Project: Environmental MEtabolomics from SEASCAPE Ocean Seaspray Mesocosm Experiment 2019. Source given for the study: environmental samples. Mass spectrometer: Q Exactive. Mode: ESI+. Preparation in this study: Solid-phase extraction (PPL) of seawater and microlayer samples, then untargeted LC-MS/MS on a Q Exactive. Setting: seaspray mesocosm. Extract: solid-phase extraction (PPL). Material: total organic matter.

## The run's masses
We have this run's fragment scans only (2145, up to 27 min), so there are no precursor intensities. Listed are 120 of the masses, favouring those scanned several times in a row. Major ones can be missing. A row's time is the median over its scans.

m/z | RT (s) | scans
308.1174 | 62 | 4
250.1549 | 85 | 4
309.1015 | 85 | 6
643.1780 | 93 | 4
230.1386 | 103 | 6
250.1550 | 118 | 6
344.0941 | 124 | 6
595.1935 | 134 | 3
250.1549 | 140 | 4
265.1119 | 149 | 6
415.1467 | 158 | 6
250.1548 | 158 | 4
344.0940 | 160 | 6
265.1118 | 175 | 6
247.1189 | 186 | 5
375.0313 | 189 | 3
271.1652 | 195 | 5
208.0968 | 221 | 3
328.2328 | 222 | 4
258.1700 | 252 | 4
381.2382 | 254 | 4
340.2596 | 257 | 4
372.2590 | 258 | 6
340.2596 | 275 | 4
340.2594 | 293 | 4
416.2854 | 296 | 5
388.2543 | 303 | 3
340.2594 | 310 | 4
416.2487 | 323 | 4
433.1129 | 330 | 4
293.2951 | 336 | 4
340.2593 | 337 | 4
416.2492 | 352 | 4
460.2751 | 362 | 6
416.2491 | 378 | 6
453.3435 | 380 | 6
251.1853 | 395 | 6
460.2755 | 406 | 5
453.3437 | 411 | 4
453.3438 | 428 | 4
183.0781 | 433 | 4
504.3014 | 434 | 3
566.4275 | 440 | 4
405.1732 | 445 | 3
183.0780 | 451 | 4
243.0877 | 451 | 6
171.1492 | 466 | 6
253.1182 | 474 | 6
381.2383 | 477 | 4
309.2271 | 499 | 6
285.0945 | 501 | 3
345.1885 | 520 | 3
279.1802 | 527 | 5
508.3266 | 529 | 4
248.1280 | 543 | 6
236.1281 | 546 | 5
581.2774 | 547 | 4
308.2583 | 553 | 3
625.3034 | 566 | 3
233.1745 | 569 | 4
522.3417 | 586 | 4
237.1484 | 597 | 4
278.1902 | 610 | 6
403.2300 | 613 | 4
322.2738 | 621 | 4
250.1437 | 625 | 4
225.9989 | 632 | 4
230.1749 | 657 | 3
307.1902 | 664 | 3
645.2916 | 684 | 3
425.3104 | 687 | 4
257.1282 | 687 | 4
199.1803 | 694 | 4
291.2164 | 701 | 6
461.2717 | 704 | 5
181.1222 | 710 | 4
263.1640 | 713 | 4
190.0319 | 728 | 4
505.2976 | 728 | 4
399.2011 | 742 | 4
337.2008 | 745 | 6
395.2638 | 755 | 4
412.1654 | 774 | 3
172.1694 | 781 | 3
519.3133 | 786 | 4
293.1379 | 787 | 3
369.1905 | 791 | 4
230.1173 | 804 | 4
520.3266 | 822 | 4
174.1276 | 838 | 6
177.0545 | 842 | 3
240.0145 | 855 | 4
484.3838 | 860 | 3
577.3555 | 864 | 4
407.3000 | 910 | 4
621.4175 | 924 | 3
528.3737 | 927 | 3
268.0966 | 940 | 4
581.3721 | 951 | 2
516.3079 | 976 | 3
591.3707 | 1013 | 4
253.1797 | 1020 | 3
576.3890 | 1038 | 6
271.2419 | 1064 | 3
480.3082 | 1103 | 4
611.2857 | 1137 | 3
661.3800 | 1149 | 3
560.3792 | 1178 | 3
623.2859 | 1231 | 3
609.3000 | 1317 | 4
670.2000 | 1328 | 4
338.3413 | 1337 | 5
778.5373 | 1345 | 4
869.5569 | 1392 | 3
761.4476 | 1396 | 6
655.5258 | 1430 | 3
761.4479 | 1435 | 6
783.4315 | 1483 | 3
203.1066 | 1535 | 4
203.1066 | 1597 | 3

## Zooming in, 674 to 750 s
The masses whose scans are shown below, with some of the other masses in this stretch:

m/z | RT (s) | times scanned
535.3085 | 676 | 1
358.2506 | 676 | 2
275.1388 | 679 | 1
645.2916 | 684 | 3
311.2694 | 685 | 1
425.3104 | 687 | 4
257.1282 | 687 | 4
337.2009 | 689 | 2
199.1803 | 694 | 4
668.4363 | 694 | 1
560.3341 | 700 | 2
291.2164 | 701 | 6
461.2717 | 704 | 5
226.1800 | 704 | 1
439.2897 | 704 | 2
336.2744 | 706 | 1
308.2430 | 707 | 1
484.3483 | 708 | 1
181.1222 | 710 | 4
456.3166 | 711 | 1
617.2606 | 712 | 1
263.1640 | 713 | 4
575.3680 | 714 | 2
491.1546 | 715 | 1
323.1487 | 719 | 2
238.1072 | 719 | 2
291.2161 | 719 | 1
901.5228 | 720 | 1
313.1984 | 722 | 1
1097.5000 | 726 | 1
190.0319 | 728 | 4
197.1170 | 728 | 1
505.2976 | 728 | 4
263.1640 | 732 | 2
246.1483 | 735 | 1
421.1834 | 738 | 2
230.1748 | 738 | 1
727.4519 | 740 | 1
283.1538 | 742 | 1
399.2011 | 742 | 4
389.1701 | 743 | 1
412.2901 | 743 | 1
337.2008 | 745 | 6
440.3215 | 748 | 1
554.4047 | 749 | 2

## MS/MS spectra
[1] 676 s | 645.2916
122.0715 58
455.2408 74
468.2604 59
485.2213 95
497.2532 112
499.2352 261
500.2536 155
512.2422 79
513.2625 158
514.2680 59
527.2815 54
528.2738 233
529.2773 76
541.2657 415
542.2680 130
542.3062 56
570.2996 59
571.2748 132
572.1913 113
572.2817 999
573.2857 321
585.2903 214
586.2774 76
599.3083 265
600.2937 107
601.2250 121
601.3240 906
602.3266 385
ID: The ion is C35H41N4O8+. This scan alone may not settle the call.

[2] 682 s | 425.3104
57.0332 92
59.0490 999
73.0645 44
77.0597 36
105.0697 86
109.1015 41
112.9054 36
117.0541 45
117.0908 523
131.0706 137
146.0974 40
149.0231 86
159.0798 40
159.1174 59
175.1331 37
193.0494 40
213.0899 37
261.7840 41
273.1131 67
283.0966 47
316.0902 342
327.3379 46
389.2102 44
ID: [M+H]+ of C21H44O8, probably PPG (7), CC(O)COC(C)COC(C)COC(C)COC(C)COC(C)COC(C)CO. Likely class: Organooxygen compounds.
Peaks:
- 159.1174 C12H15+
- 131.0706 C6H11O3+
- 117.0908 C6H13O2+
- 117.0541 C5H9O3+
- 109.1015 C8H13+
- 105.0697 C8H9+
- 73.0645 C4H9O+
- 59.0490 C3H7O+
- 57.0332 C3H5O+
Candidates for C21H44O8 [M+H]+, with the chance of each:
- 75% PPG (7), CC(O)COC(C)COC(C)COC(C)COC(C)COC(C)COC(C)CO
- 25% not listed

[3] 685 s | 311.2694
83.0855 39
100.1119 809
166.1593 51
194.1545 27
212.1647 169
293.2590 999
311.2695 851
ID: Tentatively 1,8-diazacycloicosane-9,20-dione, O=C1CCCCCCCCCCC(=O)NCCCCCCN1 (C18H34N2O2, [M+H]+).
Peaks:
- 311.2695 C18H35N2O2+ precursor
- 293.2590 C18H33N2O+
- 212.1647 C12H22NO2+
- 166.1593 C11H20N+
- 100.1119 C6H14N+
Candidates for C18H34N2O2 [M+H]+, with the chance of each:
- 52% 1,8-diazacycloicosane-9,20-dione, O=C1CCCCCCCCCCC(=O)NCCCCCCN1
- 48% not listed

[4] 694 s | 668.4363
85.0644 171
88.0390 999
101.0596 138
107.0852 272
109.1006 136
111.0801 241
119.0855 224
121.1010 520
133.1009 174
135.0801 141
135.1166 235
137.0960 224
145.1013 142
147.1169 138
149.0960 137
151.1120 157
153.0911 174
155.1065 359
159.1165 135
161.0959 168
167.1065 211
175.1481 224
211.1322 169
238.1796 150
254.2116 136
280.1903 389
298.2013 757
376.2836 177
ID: Best ion formula, uncertain: C36H62NO10+.
Peaks:
- 376.2836 C23H38NO3+
- 298.2013 C16H28NO4+
- 280.1903 C16H26NO3+
- 254.2116 C15H28NO2+
- 238.1796 C14H24NO2+
- 211.1322 C12H19O3+
- 175.1481 C13H19+
- 167.1065 C10H15O2+
- 161.0959 C11H13O+
- 159.1165 C12H15+
- 155.1065 C9H15O2+
- 153.0911 C9H13O2+
- 151.1120 C10H15O+
- 149.0960 C10H13O+
- 147.1169 C11H15+
- 145.1013 C11H13+
- 137.0960 C9H13O+
- 135.1166 C10H15+
- 135.0801 C9H11O+
- 133.1009 C10H13+
- 121.1010 C9H13+
- 119.0855 C9H11+
- 111.0801 C7H11O+
- 109.1006 C8H13+
- 107.0852 C8H11+
- 101.0596 C5H9O2+
- 88.0390 C3H6NO2+
- 85.0644 C5H9O+

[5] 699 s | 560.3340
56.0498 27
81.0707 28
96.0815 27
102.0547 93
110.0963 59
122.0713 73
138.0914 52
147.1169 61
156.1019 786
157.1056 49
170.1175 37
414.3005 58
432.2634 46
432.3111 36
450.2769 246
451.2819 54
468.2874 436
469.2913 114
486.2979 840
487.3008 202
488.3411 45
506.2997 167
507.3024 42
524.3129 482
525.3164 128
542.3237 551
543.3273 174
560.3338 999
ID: Precursor loses H2O to 542.3237, 2 H2O to 524.3129. Low-mass fragments fit 156.1019 C8H14NO2+, 147.1169 C11H15+, 138.0914 C8H12NO+, 122.0713 C6H8N3+, 110.0963 C7H12N+, 102.0547 C4H8NO2+. Tentative formulas, best first: C31H42N7O3+, score 0.09. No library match.

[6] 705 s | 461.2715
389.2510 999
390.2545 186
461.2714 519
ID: Ion C21H42NaO9+, likely [M+Na]+ of C21H42O9; structure open.
Peaks:
- 461.2714 C21H42NaO9+ precursor
- 389.2510 C18H38NaO7+
Candidates for C21H42O9 [M+Na]+, with the chance of each:
- 24% CC(O)COC(C)COC(C)COC(C)COC(C)COC(C)COCCC(=O)O
- 11% CC(O)COC(C)COC(C)COC(C)COC(C)COC(C)COC(C)C(=O)O (in silico)
- 65% not listed

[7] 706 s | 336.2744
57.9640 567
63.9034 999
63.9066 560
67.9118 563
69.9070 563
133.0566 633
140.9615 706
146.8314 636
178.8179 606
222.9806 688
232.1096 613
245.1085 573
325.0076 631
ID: The ion is C17H38NO5+. This scan alone may not settle the call.

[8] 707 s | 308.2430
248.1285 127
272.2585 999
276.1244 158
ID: Best ion formula, uncertain: C15H34NO5+. Another ion of the same compound would help confirm this.

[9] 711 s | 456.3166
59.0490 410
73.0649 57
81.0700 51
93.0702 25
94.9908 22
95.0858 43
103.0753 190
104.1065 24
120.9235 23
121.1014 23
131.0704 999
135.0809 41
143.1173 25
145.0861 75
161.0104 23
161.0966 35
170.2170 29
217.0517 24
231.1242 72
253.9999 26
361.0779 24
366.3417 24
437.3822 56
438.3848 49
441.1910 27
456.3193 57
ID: Ion C21H46NO9+, likely [M+NH4]+ of C21H42O9; structure open. This scan alone may not settle the call.
Peaks:
- 456.3193 C21H46NO9+ precursor
- 145.0861 C7H13O3+
- 135.0809 C9H11O+
- 131.0704 C6H11O3+
- 103.0753 C5H11O2+
- 95.0858 C7H11+
- 81.0700 C6H9+
- 73.0649 C4H9O+
- 59.0490 C3H7O+
Candidates for C21H42O9 [M+NH4]+, with the chance of each:
- 14% CC(O)COC(C)COC(C)COC(C)COC(C)COC(C)COC(C)C(=O)O (in silico)
- 4% CC(O)COC(C)COC(C)COC(C)COC(C)COC(C)COCCC(=O)O
- 82% not listed

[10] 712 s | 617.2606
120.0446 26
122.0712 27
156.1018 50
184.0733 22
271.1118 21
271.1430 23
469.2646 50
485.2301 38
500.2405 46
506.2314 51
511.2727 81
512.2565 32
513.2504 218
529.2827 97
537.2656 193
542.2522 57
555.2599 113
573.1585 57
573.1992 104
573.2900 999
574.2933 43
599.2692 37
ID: The ion is C33H37N4O8+. This scan alone may not settle the call. Some main peaks are unassigned, so the spectrum may be mixed.

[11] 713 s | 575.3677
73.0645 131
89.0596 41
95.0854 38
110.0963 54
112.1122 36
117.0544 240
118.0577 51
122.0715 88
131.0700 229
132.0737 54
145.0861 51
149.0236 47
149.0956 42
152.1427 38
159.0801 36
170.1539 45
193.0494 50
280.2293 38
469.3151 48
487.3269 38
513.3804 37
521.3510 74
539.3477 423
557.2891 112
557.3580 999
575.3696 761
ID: Best ion formula, uncertain: C32H51N2O7+. This scan alone may not settle the call.
Peaks:
- 575.3696 C32H51N2O7+ precursor
- 557.3580 C32H49N2O6+
- 539.3477 C32H47N2O5+
- 469.3151 C26H45O7+
- 193.0494 C10H9O4+
- 170.1539 C10H20NO+
- 149.0956 C10H13O+
- 149.0236 C8H5O3+
- 145.0861 C7H13O3+
- 131.0700 C6H11O3+
- 117.0544 C5H9O3+
- 110.0963 C7H12N+
- 73.0645 C4H9O+

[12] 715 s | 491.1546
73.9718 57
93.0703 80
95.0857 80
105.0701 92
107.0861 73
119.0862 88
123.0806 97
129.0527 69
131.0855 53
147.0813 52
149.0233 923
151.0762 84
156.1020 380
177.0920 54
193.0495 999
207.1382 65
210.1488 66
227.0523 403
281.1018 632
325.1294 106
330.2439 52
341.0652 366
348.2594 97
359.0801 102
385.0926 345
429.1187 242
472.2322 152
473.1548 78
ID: Tentatively O=C(OCCO)c1ccc(C(=O)OCCOC(=O)c2ccc(C(=O)OCCOCCO)cc2)cc1 or a related isomer (C24H26O11, [M+H]+). Likely class: Carboxylic acids and derivatives. This scan alone may not settle the call.
Peaks:
- 429.1187 C22H21O9+
- 385.0926 C20H17O8+
- 341.0652 C18H13O7+
- 281.1018 C14H17O6+
- 207.1382 C13H19O2+
- 193.0495 C10H9O4+
- 151.0762 C9H11O2+
- 149.0233 C8H5O3+
- 147.0813 C10H11O+
- 131.0855 C10H11+
- 123.0806 C8H11O+
- 119.0862 C9H11+
- 107.0861 C8H11+
- 105.0701 C8H9+
- 95.0857 C7H11+
- 93.0703 C7H9+
Candidates for C24H26O11 [M+H]+, with the chance of each:
- 22% O=C(OCCO)c1ccc(C(=O)OCCOC(=O)c2ccc(C(=O)OCCOCCO)cc2)cc1
- 78% not listed

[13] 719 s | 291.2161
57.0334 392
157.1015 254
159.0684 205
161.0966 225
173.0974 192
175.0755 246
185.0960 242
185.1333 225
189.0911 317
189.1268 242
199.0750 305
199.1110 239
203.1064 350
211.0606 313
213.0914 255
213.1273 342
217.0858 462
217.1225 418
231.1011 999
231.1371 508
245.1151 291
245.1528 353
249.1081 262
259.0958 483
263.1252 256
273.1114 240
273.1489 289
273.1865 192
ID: Best ion formula, uncertain: C15H31O5+. This scan alone may not settle the call. Some main peaks are unassigned, so the spectrum may be mixed.

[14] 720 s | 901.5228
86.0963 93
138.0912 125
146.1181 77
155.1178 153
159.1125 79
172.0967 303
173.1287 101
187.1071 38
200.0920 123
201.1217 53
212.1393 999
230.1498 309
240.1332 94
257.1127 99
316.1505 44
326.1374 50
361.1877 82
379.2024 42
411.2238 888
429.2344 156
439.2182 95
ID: Low-mass fragments fit 173.1287 C8H17N2O2+, 172.0967 C8H14NO3+, 159.1125 C7H15N2O2+, 155.1178 C8H15N2O+, 138.0912 C8H12NO+, 86.0963 C5H12N+. Formula: undetermined. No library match.

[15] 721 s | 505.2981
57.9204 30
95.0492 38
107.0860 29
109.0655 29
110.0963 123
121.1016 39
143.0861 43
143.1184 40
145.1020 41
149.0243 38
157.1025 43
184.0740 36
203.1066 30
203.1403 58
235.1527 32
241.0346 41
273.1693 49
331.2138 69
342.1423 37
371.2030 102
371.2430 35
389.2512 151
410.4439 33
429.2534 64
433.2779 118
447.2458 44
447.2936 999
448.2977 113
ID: Ion C23H46NaO10+, likely [M+Na]+ of C23H46O10; structure open.
Peaks:
- 389.2512 C18H38NaO7+
- 371.2030 C17H32NaO7+
- 273.1693 C14H25O5+
- 145.1020 C11H13+
- 143.0861 C11H11+
Candidates for C23H46O10 [M+Na]+, with the chance of each:
- 12% CC(O)COC(C)COC(C)COC(C)COC(C)COC(C)COC(C)COCC(=O)O (in silico)
- 7% CC(CO)OCC(C)OCC(C)OCC(C)OCC(C)OCC(C)OCC(C)OCC(=O)O (in silico)
- 81% not listed

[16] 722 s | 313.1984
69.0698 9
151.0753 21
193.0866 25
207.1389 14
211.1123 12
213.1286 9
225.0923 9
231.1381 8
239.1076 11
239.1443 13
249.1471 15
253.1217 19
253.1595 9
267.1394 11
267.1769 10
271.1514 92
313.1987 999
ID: The ion is C15H30NaO5+. Another ion of the same compound would help confirm this.

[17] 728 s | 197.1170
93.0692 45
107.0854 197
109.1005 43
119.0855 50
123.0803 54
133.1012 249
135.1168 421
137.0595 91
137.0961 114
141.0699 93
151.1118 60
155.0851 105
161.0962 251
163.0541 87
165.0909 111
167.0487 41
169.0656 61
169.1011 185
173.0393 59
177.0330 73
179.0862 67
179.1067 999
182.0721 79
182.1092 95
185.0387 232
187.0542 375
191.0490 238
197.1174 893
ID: Tentatively Loliolide, CC1(C)CC(O)CC2(C)OC(=O)C=C12 or a related isomer (C11H16O3, [M+H]+).
Peaks:
- 197.1174 C11H17O3+ precursor
- 179.1067 C11H15O2+
- 165.0909 C10H13O2+
- 161.0962 C11H13O+
- 151.1118 C10H15O+
- 137.0961 C9H13O+
- 137.0595 C8H9O2+
- 135.1168 C10H15+
- 133.1012 C10H13+
- 123.0803 C8H11O+
- 119.0855 C9H11+
- 109.1005 C8H13+
- 107.0854 C8H11+
- 93.0692 C7H9+
Candidates for C11H16O3 [M+H]+, with the chance of each:
- 40% Loliolide, CC1(C)CC(O)CC2(C)OC(=O)C=C12
- 60% not listed

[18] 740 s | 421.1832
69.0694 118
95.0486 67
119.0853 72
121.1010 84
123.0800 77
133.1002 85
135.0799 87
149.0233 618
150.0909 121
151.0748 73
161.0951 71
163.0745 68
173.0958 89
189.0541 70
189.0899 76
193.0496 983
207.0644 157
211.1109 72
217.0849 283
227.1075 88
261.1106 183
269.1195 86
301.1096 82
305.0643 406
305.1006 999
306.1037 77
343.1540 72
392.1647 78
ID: Ion C20H30NaO8+, likely [M+Na]+ of C20H30O8; structure open. Likely class: Benzene and substituted derivatives.
Peaks:
- 343.1540 C20H23O5+
- 217.0849 C13H13O3+
- 211.1109 C15H15O+
- 207.0644 C11H11O4+
- 193.0496 C10H9O4+
- 189.0899 C12H13O2+
- 189.0541 C11H9O3+
- 173.0958 C12H13O+
- 163.0745 C10H11O2+
- 161.0951 C11H13O+
- 151.0748 C9H11O2+
- 149.0233 C8H5O3+
- 135.0799 C9H11O+
- 133.1002 C10H13+
- 123.0800 C8H11O+
- 121.1010 C9H13+
- 119.0853 C9H11+
- 95.0486 C6H7O+
- 69.0694 C5H9+
Candidates for C20H30O8 [M+Na]+, with the chance of each:
- 16% bis[2-(2-ethoxyethoxy)ethyl] benzene-1,2-dicarboxylate, CCOCCOCCOC(=O)c1ccccc1C(=O)OCCOCCOCC
- 9% bis[2-(2-ethoxyethoxy)ethyl] benzene-1,3-dicarboxylate, CCOCCOCCOC(=O)c1cccc(C(=O)OCCOCCOCC)c1
- 8% bis[2-(2-ethoxyethoxy)ethyl] benzene-1,4-dicarboxylate, CCOCCOCCOC(=O)c1ccc(C(=O)OCCOCCOCC)cc1
- 5% bis[1-(1-ethoxyethoxy)ethyl] benzene-1,4-dicarboxylate, CCOC(C)OC(C)OC(=O)c1ccc(C(=O)OC(C)OC(C)OCC)cc1
- 4% bis[2,2-bis(hydroxymethyl)butyl] benzene-1,4-dicarboxylate, CCC(CO)(CO)COC(=O)c1ccc(C(=O)OCC(CC)(CO)CO)cc1
- 58% not listed

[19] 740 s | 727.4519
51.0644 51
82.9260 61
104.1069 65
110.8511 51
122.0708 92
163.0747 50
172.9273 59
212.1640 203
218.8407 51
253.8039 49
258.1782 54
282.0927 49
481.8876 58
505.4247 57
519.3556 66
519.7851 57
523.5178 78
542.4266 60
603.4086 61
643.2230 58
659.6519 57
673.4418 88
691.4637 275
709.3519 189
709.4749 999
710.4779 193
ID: Best ion formula, uncertain: C41H63N2O9+. This scan alone may not settle the call.

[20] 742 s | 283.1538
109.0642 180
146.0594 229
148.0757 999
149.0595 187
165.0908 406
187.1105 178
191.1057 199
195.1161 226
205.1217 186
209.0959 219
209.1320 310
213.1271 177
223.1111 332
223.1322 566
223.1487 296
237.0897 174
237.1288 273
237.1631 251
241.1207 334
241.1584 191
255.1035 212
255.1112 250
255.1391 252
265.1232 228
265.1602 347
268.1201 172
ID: Likely calcium adduct ion: CaC10H26N3O2Na+.

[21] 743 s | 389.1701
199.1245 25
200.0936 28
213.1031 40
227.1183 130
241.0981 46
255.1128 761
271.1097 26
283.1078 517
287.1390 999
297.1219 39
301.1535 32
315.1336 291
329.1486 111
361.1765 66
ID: Ion C20H25N2O6+, likely [M+H]+ of C20H24N2O6; structure open.
Peaks:
- 361.1765 C19H25N2O5+
- 329.1486 C18H21N2O4+
- 315.1336 C17H19N2O4+
- 287.1390 C16H19N2O3+
- 283.1078 C16H15N2O3+
- 255.1128 C15H15N2O2+
- 227.1183 C14H15N2O+

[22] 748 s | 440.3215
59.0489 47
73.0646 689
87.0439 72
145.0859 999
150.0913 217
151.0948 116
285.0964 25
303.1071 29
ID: Best ion formula, uncertain: C21H46NO8+.
Peaks:
- 150.0913 C9H12NO+
- 145.0859 C7H13O3+
- 87.0439 C4H7O2+
- 73.0646 C4H9O+
- 59.0489 C3H7O+

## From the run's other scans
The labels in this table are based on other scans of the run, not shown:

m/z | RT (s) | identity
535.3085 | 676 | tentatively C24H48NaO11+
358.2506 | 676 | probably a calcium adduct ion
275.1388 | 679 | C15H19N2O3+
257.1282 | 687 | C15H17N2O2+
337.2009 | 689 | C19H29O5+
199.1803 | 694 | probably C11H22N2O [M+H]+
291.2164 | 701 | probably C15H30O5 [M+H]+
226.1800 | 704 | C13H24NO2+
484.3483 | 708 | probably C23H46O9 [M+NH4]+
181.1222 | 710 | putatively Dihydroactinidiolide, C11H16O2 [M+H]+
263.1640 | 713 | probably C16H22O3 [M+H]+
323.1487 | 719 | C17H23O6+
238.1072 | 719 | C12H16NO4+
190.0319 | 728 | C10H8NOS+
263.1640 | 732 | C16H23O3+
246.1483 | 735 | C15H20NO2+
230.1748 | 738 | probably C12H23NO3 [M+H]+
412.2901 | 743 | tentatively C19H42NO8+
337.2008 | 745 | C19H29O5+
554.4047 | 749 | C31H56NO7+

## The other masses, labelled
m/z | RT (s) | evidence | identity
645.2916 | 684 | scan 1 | probably C35H41N4O8+
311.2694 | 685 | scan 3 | tentatively 1,8-diazacycloicosane-9,20-dione, C18H34N2O2 [M+H]+, usually a lab contaminant
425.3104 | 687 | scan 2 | likely PPG (7), C21H44O8 [M+H]+, usually a lab contaminant
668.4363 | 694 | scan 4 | tentatively C36H62NO10+
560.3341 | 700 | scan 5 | unknown
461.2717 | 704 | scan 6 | probably C21H42O9 [M+Na]+
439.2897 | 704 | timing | probably [M+H]+ of the molecule that gives 461.2717 (C21H42O9)
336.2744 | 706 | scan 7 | probably C17H38NO5+
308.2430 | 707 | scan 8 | tentatively C15H34NO5+
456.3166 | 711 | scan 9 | probably C21H42O9 [M+NH4]+
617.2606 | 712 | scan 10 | probably C33H37N4O8+ (the spectrum may be mixed)
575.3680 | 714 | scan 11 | tentatively C32H51N2O7+
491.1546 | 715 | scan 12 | tentatively O=C(OCCO)c1ccc(C(=O)OCCOC(=O)c2ccc(C(=O)OCCOCCO)cc2)cc1 or an isomer, C24H26O11 [M+H]+, usually a lab contaminant
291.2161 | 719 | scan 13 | tentatively C15H31O5+ (the spectrum may be mixed)
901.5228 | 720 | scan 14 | unknown
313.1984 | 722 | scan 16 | probably C15H30NaO5+
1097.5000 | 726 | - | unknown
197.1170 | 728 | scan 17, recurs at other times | tentatively Loliolide or an isomer, C11H16O3 [M+H]+ (perhaps background, or a peak's tail)
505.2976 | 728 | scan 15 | probably C23H46O10 [M+Na]+
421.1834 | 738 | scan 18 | probably C20H30O8 [M+Na]+
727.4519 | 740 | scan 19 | tentatively C41H63N2O9+
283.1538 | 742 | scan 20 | probably a calcium adduct ion
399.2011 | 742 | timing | probably [M+H]+ of the molecule that gives 421.1834 (C20H30O8)
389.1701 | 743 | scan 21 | probably C20H24N2O6 [M+H]+
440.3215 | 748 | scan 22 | tentatively C21H46NO8+

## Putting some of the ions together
- At 704 s, 2 masses probably come from one molecule, C21H42O9: 461.2717 [M+Na]+ and 439.2897 [M+H]+.
- At 738 s, 2 masses probably come from one molecule, C20H30O8: 421.1834 [M+Na]+ and 399.2011 [M+H]+.